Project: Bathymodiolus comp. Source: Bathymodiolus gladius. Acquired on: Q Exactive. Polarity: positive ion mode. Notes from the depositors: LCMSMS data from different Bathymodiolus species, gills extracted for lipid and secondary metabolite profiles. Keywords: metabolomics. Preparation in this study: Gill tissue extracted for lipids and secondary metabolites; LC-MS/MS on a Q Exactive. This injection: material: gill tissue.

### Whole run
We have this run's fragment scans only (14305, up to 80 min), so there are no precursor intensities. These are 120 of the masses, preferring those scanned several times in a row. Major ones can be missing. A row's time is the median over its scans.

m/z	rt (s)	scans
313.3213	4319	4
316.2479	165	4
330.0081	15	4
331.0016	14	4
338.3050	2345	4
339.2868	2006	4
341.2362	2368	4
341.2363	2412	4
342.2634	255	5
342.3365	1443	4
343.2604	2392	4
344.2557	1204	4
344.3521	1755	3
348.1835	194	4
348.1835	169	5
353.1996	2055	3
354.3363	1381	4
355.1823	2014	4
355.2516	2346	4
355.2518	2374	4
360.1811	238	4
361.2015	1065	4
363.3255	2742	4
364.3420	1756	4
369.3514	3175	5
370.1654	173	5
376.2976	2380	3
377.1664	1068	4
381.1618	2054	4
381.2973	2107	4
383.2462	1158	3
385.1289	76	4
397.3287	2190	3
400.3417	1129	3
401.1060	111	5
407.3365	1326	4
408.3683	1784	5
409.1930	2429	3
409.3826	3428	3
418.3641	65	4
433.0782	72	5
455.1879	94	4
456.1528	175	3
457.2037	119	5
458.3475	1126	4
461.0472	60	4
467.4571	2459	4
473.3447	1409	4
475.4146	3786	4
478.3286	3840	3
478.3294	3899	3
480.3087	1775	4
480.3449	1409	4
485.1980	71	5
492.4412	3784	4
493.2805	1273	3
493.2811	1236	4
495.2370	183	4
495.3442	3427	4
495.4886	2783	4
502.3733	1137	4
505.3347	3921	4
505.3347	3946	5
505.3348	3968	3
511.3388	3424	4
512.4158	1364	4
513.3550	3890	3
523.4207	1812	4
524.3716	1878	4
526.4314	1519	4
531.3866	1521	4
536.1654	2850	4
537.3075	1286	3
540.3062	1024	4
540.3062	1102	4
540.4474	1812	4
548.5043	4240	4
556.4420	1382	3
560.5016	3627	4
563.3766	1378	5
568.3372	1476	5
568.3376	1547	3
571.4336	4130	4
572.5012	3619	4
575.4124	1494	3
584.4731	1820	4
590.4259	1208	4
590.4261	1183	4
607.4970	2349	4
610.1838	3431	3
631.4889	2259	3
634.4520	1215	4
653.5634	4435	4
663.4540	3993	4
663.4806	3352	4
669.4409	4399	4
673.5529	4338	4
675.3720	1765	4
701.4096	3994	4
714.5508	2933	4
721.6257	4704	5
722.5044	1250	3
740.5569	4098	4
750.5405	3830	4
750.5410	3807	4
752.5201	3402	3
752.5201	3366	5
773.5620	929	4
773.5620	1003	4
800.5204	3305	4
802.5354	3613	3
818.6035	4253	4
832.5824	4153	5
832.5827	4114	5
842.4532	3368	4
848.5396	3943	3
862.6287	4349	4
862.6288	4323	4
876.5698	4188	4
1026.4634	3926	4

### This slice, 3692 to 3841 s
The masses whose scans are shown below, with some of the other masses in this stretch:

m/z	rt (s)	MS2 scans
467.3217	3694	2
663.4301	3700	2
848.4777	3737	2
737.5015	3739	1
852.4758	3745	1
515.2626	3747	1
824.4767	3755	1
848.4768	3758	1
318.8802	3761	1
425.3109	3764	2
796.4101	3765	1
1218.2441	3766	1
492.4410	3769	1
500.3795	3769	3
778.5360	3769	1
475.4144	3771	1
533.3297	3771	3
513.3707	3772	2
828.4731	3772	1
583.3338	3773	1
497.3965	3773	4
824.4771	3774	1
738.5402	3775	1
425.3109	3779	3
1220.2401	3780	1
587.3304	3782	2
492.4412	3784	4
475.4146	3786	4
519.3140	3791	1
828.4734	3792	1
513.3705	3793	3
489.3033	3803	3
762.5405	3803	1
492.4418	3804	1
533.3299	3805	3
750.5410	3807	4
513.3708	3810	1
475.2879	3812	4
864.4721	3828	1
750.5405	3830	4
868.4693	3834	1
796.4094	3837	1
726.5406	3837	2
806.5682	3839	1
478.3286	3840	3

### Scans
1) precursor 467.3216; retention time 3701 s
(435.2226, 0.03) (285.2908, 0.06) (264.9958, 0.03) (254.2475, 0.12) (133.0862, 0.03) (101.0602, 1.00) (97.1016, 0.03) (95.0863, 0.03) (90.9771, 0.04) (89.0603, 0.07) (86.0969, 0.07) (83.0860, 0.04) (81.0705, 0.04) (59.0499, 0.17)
Ion C23H47O9+, likely [M+H]+ of C23H46O9; structure open. (p = 0.82).
Chance of each structure for C23H46O9 [M+H]+:
- CC(=O)OC(C)COC(C)COC(C)COC(C)COC(C)COC(C)COC(C)CO (in silico) 0.07
- CC(=O)OCC(C)OCC(C)OCC(C)OCC(C)OCC(C)OCC(C)OCC(C)O (in silico) 0.03
- none of these 0.90
Assigned peaks:
- 59.0499 C3H7O+
- 89.0603 C4H9O2+
- 101.0602 C5H9O2+

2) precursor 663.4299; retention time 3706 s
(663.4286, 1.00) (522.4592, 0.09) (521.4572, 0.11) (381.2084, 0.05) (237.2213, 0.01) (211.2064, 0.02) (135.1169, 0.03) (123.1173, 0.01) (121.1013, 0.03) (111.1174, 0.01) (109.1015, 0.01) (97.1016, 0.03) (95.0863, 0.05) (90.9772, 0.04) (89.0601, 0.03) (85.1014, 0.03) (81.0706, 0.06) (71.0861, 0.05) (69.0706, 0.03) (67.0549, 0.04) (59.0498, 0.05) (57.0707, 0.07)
Fragments with one fitting formula: 135.1169 C10H15+, 123.1173 C9H15+, 121.1013 C9H13+, 111.1174 C8H15+, 109.1015 C8H13+, 97.1016 C7H13+, 95.0863 C7H11+, 89.0601 C4H9O2+, 85.1014 C6H13+, 81.0706 C6H9+, 71.0861 C5H11+, 69.0706 C5H9+, 67.0549 C5H7+, 59.0498 C3H7O+. Possible markers: 89.0601 (polyethylene glycol unit).

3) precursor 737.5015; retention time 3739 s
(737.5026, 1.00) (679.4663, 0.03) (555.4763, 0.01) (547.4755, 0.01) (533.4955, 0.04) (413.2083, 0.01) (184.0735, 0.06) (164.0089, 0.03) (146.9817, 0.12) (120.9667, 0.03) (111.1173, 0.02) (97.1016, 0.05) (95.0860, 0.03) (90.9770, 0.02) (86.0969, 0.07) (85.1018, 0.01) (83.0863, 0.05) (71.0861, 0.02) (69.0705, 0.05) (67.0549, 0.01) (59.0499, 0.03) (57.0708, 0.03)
Fragments with one fitting formula: 111.1173 C8H15+, 97.1016 C7H13+, 95.0860 C7H11+, 86.0969 C5H12N+, 85.1018 C6H13+, 83.0863 C6H11+, 71.0861 C5H11+, 69.0705 C5H9+, 67.0549 C5H7+.

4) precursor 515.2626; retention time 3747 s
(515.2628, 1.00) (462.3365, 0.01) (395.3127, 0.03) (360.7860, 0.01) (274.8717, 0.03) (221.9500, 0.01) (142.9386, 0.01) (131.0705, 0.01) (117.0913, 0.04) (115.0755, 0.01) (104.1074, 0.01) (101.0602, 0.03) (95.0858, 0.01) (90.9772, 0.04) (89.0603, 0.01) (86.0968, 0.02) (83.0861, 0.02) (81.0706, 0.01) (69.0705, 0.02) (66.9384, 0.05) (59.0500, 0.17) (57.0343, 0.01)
Fragments with one fitting formula: 131.0705 C6H11O3+, 117.0913 C6H13O2+, 115.0755 C6H11O2+, 104.1074 C5H14NO+, 101.0602 C5H9O2+, 95.0858 C7H11+, 89.0603 C4H9O2+, 86.0968 C5H12N+, 83.0861 C6H11+, 81.0706 C6H9+, 69.0705 C5H9+.

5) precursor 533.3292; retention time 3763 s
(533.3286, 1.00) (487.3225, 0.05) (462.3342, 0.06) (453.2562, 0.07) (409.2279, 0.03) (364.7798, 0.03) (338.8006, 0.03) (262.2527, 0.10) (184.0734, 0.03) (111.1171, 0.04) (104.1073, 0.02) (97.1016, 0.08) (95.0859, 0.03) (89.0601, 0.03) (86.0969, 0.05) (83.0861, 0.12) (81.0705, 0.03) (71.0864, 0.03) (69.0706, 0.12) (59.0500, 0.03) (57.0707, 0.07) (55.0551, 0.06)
Fragments with one fitting formula: 111.1171 C8H15+, 104.1073 C5H14NO+, 97.1016 C7H13+, 95.0859 C7H11+, 89.0601 C4H9O2+, 86.0969 C5H12N+, 83.0861 C6H11+, 81.0705 C6H9+, 69.0706 C5H9+. Possible markers: 104.1073 (choline), 89.0601 (polyethylene glycol unit).

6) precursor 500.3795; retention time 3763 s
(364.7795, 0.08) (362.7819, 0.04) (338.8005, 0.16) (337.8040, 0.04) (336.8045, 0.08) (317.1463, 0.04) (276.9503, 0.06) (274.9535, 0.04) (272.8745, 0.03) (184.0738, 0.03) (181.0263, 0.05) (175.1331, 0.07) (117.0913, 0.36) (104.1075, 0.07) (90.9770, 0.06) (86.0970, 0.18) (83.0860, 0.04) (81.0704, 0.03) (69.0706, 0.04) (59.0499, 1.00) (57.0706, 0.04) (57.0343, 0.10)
[M+NH4]+ of C24H50O9: PPG (8), CC(O)COC(C)COC(C)COC(C)COC(C)COC(C)COC(C)COC(C)CO, or an isomer much like it. (p = 0.94). Class: Organooxygen compounds.
Chance of each structure for C24H50O9 [M+NH4]+:
- PPG (8), CC(O)COC(C)COC(C)COC(C)COC(C)COC(C)COC(C)COC(C)CO 0.35
- CC(O)COC(C)COC(C)COC(C)COCC(C)OCC(C)OCC(C)OCC(C)O 0.10
- none of these 0.55
Assigned peaks:
- 57.0343 C3H5O+
- 59.0499 C3H7O+
- 83.0860 C6H11+
- 117.0913 C6H13O2+
- 175.1331 C9H19O3+

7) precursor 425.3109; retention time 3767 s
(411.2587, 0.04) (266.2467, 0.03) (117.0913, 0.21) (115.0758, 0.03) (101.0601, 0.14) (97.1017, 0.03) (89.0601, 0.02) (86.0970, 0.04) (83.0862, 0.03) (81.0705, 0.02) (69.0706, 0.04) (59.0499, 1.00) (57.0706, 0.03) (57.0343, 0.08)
[M+H]+ of C21H44O8: PPG (7), CC(O)COC(C)COC(C)COC(C)COC(C)COC(C)COC(C)CO, or an isomer much like it. (p = 0.93). Class: Organooxygen compounds.
Chance of each structure for C21H44O8 [M+H]+:
- PPG (7), CC(O)COC(C)COC(C)COC(C)COC(C)COC(C)COC(C)CO 0.48
- none of these 0.52
Assigned peaks:
- 57.0343 C3H5O+
- 59.0499 C3H7O+
- 101.0601 C5H9O2+
- 117.0913 C6H13O2+

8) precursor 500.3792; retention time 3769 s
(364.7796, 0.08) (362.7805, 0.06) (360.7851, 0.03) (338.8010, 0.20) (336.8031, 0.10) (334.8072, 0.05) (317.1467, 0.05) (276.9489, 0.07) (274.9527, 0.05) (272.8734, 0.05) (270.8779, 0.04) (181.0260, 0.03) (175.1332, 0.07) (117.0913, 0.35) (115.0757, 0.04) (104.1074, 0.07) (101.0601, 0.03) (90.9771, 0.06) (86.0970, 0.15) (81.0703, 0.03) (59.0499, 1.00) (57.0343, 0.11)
[M+NH4]+ of C24H50O9: PPG (8), CC(O)COC(C)COC(C)COC(C)COC(C)COC(C)COC(C)COC(C)CO, or an isomer much like it. (p = 0.95). Class: Organooxygen compounds.
Chance of each structure for C24H50O9 [M+NH4]+:
- PPG (8), CC(O)COC(C)COC(C)COC(C)COC(C)COC(C)COC(C)COC(C)CO 0.35
- CC(O)COC(C)COC(C)COC(C)COCC(C)OCC(C)OCC(C)OCC(C)O 0.10
- none of these 0.55
Assigned peaks:
- 57.0343 C3H5O+
- 59.0499 C3H7O+
- 115.0757 C6H11O2+
- 117.0913 C6H13O2+
- 175.1332 C9H19O3+

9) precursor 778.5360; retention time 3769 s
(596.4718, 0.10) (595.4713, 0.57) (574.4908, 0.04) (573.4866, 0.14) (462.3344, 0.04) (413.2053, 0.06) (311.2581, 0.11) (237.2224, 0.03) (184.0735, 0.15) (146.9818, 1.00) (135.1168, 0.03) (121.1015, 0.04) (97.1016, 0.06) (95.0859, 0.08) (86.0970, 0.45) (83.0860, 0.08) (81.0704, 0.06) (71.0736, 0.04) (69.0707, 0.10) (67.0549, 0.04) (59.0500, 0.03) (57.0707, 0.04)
Ion C42H78NNaO8P+, likely [M+Na]+ of C42H78NO8P; structure open. (p = 0.93). Class: Glycerophospholipids.
Assigned peaks:
- 67.0549 C5H7+
- 69.0707 C5H9+
- 81.0704 C6H9+
- 83.0860 C6H11+
- 86.0970 C5H12N+
- 95.0859 C7H11+
- 97.1016 C7H13+
- 146.9818 C2H5NaO4P+
- 573.4866 C35H66NaO4+

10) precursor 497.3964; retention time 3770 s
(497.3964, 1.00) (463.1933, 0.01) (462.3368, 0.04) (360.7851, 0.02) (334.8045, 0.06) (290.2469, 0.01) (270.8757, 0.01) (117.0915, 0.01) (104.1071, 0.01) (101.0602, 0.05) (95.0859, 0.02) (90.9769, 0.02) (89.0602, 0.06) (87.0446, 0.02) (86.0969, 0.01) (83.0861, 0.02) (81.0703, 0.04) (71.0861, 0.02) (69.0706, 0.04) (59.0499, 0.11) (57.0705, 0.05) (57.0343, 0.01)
Ion C31H54NaO3+, likely [M+Na]+ of C31H54O3; structure open. (p = 0.92). Class: Fatty Acyls. Another ion of the same compound would help confirm this.
Assigned peaks:
- 57.0343 C3H5O+
- 57.0705 C4H9+
- 59.0499 C3H7O+
- 69.0706 C5H9+
- 71.0861 C5H11+
- 81.0703 C6H9+
- 83.0861 C6H11+
- 87.0446 C4H7O2+
- 95.0859 C7H11+
- 101.0602 C5H9O2+
- 117.0915 C6H13O2+
- 497.3964 precursor

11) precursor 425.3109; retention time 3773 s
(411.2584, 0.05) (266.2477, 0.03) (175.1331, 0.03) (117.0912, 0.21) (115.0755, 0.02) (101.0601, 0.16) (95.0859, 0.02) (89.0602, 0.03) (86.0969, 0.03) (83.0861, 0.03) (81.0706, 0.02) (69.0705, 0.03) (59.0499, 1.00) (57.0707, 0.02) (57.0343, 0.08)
[M+H]+ of C21H44O8: PPG (7), CC(O)COC(C)COC(C)COC(C)COC(C)COC(C)COC(C)CO, or an isomer much like it. (p = 0.93). Class: Organooxygen compounds.
Chance of each structure for C21H44O8 [M+H]+:
- PPG (7), CC(O)COC(C)COC(C)COC(C)COC(C)COC(C)COC(C)CO 0.48
- none of these 0.52
Assigned peaks:
- 57.0343 C3H5O+
- 59.0499 C3H7O+
- 101.0601 C5H9O2+
- 117.0912 C6H13O2+

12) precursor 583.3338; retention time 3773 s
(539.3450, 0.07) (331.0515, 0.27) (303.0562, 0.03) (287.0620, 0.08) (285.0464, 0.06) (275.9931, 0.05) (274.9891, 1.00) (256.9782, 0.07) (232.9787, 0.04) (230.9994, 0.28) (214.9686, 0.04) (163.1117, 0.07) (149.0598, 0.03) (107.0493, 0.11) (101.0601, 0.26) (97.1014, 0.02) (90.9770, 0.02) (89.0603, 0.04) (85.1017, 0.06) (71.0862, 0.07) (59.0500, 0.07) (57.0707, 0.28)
Fragments with one fitting formula: 107.0493 C7H7O+, 101.0601 C5H9O2+, 85.1017 C6H13+, 71.0862 C5H11+.

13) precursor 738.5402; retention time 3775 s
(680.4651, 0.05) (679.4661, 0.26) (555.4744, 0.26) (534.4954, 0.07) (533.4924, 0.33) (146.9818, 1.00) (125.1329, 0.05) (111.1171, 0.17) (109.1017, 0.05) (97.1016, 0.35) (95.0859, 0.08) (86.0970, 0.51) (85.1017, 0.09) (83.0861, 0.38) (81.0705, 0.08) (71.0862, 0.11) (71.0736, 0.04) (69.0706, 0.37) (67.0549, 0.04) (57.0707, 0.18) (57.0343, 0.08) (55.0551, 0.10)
Ion C40H78NNaO7P+, likely [M+Na]+ of C40H78NO7P; structure open. (p = 0.93). Class: Glycerophospholipids.
Assigned peaks:
- 55.0551 C4H7+
- 57.0343 C3H5O+
- 57.0707 C4H9+
- 69.0706 C5H9+
- 71.0862 C5H11+
- 81.0705 C6H9+
- 83.0861 C6H11+
- 85.1017 C6H13+
- 86.0970 C5H12N+
- 95.0859 C7H11+
- 97.1016 C7H13+
- 109.1017 C8H13+
- 111.1171 C8H15+
- 125.1329 C9H17+
- 146.9818 C2H5NaO4P+
- 533.4924 C33H66NaO3+
- 680.4651 C36H68NNaO7P+ (C4H10 lost)

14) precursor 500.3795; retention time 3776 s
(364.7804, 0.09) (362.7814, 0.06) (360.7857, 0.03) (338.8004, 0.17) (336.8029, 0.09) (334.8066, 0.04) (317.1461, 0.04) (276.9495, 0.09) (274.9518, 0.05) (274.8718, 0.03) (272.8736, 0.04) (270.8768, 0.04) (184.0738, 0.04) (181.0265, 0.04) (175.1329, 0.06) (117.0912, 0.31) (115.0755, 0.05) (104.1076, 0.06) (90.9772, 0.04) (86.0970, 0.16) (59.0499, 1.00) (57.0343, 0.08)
[M+NH4]+ of C24H50O9: PPG (8), CC(O)COC(C)COC(C)COC(C)COC(C)COC(C)COC(C)COC(C)CO, or an isomer much like it. (p = 0.95). Class: Organooxygen compounds.
Chance of each structure for C24H50O9 [M+NH4]+:
- PPG (8), CC(O)COC(C)COC(C)COC(C)COC(C)COC(C)COC(C)COC(C)CO 0.36
- CC(O)COC(C)COC(C)COC(C)COCC(C)OCC(C)OCC(C)OCC(C)O 0.10
- none of these 0.54
Assigned peaks:
- 57.0343 C3H5O+
- 59.0499 C3H7O+
- 115.0755 C6H11O2+
- 117.0912 C6H13O2+
- 175.1329 C9H19O3+

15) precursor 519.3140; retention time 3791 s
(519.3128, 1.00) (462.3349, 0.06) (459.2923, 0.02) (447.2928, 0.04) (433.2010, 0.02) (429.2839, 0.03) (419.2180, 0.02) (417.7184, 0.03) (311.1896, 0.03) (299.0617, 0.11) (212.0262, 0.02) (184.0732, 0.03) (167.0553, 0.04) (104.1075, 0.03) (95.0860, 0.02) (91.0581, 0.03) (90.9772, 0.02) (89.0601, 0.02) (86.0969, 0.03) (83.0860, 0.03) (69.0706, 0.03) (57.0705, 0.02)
Fragments with one fitting formula: 104.1075 C5H14NO+, 95.0860 C7H11+, 89.0601 C4H9O2+, 86.0969 C5H12N+, 83.0860 C6H11+, 69.0706 C5H9+, 57.0705 C4H9+. Possible markers: 104.1075 (choline), 89.0601 (polyethylene glycol unit).

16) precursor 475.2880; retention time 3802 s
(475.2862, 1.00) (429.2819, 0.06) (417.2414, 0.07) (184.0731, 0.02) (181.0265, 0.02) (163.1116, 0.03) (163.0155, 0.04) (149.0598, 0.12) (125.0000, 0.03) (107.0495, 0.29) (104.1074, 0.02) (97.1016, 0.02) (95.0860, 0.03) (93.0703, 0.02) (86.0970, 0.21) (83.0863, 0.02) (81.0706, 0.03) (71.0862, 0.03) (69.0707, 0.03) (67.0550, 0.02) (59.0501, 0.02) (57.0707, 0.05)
Fragments with one fitting formula: 107.0495 C7H7O+, 104.1074 C5H14NO+, 97.1016 C7H13+, 95.0860 C7H11+, 93.0703 C7H9+, 86.0970 C5H12N+, 83.0863 C6H11+, 81.0706 C6H9+, 71.0862 C5H11+.

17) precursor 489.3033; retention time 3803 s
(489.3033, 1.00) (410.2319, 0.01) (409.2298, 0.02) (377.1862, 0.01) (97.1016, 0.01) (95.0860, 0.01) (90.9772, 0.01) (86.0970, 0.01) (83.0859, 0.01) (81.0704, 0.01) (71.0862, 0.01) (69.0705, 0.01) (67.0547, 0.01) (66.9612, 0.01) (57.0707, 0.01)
Fragments with one fitting formula: 97.1016 C7H13+, 95.0860 C7H11+, 86.0970 C5H12N+, 83.0859 C6H11+, 81.0704 C6H9+, 71.0862 C5H11+, 69.0705 C5H9+, 67.0547 C5H7+. Possible markers: 86.0970 (leucine or isoleucine immonium).

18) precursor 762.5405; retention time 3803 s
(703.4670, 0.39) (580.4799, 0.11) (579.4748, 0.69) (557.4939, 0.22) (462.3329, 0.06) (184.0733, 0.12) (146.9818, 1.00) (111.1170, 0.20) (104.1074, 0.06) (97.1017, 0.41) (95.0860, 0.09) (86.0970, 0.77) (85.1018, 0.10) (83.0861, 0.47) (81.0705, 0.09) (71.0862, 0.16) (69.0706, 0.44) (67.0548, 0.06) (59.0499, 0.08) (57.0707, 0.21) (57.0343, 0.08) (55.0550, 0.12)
Ion C42H78NNaO7P+, likely [M+Na]+ of C42H78NO7P; structure open. (p = 0.85). Class: Glycerophospholipids.
Assigned peaks:
- 55.0550 C4H7+
- 57.0343 C3H5O+
- 57.0707 C4H9+
- 59.0499 C3H7O+
- 67.0548 C5H7+
- 69.0706 C5H9+
- 71.0862 C5H11+
- 81.0705 C6H9+
- 83.0861 C6H11+
- 85.1018 C6H13+
- 86.0970 C5H12N+
- 95.0860 C7H11+
- 97.1017 C7H13+
- 104.1074 C5H14NO+
- 111.1170 C8H15+
- 146.9818 C2H5NaO4P+
- 462.3329 C22H50NNaO5P+

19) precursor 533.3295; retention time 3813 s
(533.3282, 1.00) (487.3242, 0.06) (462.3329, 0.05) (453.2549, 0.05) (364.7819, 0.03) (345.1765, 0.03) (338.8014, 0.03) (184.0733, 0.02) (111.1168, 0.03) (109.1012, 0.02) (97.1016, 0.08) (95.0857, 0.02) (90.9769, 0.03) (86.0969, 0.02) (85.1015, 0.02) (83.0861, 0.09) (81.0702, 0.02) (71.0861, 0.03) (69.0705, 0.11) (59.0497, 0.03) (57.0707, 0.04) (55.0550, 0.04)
Fragments with one fitting formula: 111.1168 C8H15+, 109.1012 C8H13+, 97.1016 C7H13+, 95.0857 C7H11+, 86.0969 C5H12N+, 85.1015 C6H13+, 83.0861 C6H11+, 81.0702 C6H9+, 71.0861 C5H11+, 69.0705 C5H9+, 59.0497 C3H7O+.

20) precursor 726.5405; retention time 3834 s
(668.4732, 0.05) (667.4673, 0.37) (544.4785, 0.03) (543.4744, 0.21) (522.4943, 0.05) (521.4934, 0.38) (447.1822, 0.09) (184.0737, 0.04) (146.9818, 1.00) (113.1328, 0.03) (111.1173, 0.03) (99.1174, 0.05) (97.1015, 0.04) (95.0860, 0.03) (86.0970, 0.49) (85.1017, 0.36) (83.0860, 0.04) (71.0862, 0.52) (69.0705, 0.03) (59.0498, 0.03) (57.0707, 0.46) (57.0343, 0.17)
Ion C39H78NNaO7P+, likely [M+Na]+ of C39H78NO7P; structure open. (p = 0.93). Class: Glycerophospholipids.
Assigned peaks:
- 57.0343 C3H5O+
- 57.0707 C4H9+
- 71.0862 C5H11+
- 85.1017 C6H13+
- 86.0970 C5H12N+
- 97.1015 C7H13+
- 99.1174 C7H15+
- 146.9818 C2H5NaO4P+

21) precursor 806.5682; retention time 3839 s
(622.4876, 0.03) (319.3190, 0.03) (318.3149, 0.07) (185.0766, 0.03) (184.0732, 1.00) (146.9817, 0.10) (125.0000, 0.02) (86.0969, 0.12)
Lipid PC 38:6 (C46H80NO8P, [M+H]+); chains and positions are not fixed. (p = 0.95).
Assigned peaks:
- 86.0969 C5H12N+
- 184.0732 C5H15NO4P+

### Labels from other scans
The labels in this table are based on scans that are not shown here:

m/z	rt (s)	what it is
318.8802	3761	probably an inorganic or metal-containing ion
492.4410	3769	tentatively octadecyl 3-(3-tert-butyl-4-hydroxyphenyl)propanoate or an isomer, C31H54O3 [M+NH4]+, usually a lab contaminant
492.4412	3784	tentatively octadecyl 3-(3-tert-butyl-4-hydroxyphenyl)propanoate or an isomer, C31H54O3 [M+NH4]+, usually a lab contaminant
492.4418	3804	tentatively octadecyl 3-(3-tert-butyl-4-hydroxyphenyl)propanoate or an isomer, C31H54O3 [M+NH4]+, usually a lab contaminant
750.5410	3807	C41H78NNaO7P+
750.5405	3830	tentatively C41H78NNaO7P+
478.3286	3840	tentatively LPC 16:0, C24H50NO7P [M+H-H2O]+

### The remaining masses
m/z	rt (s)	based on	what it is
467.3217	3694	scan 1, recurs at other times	probably C23H46O9 [M+H]+ (perhaps background, or a peak's tail)
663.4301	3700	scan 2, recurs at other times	unlabelled (perhaps background, or a peak's tail)
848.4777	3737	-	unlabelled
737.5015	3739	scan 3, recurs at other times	unlabelled (perhaps background, or a peak's tail)
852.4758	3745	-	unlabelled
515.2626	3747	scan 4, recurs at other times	unlabelled (perhaps background, or a peak's tail)
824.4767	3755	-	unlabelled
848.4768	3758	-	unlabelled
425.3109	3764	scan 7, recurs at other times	PPG (7) or an isomer, C21H44O8 [M+H]+, usually a lab contaminant (perhaps background, or a peak's tail)
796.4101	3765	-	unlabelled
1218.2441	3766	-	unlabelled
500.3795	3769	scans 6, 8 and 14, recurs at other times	PPG (8) or an isomer, C24H50O9 [M+NH4]+, usually a lab contaminant (perhaps background, or a peak's tail)
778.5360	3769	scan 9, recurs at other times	probably C42H78NO8P [M+Na]+ (perhaps background, or a peak's tail)
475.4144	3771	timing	probably [M+H]+ of the molecule that gives 492.4410 (C31H54O3), usually a lab contaminant
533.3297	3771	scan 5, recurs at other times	unlabelled (perhaps background, or a peak's tail)
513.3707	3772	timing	probably [M+K]+ of the molecule that gives 492.4410 (C31H54O3), usually a lab contaminant
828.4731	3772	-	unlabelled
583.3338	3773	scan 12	unlabelled
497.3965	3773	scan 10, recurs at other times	probably C31H54O3 [M+Na]+ (perhaps background, or a peak's tail)
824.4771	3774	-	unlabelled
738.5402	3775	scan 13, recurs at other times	probably C40H78NO7P [M+Na]+ (perhaps background, or a peak's tail)
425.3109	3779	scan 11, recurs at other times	PPG (7) or an isomer, C21H44O8 [M+H]+, usually a lab contaminant (perhaps background, or a peak's tail)
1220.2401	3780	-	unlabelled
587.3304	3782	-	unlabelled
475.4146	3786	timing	probably [M+H]+ of the molecule that gives 492.4412 (C31H54O3), usually a lab contaminant
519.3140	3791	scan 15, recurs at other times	unlabelled (perhaps background, or a peak's tail)
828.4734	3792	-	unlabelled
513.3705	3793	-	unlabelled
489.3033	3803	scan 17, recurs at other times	unlabelled (perhaps background, or a peak's tail)
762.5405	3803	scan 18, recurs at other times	probably C42H78NO7P [M+Na]+ (perhaps background, or a peak's tail)
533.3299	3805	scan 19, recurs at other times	unlabelled (perhaps background, or a peak's tail)
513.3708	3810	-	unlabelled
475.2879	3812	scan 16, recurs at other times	unlabelled (perhaps background, or a peak's tail)
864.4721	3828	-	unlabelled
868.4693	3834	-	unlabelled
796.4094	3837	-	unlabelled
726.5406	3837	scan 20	probably C39H78NO7P [M+Na]+
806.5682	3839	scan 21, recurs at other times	PC 38:6, C46H80NO8P [M+H]+ (perhaps background, or a peak's tail)

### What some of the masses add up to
- At 3769 s, 3 masses probably come from one molecule, tentatively octadecyl 3-(3-tert-butyl-4-hydroxyphenyl)propanoate or an isomer (C31H54O3), usually a lab contaminant: 492.4410 [M+NH4]+, 475.4144 [M+H]+ and 513.3707 [M+K]+.
- At 3784 s, 2 masses probably come from one molecule, tentatively octadecyl 3-(3-tert-butyl-4-hydroxyphenyl)propanoate or an isomer (C31H54O3), usually a lab contaminant: 492.4412 [M+NH4]+ and 475.4146 [M+H]+.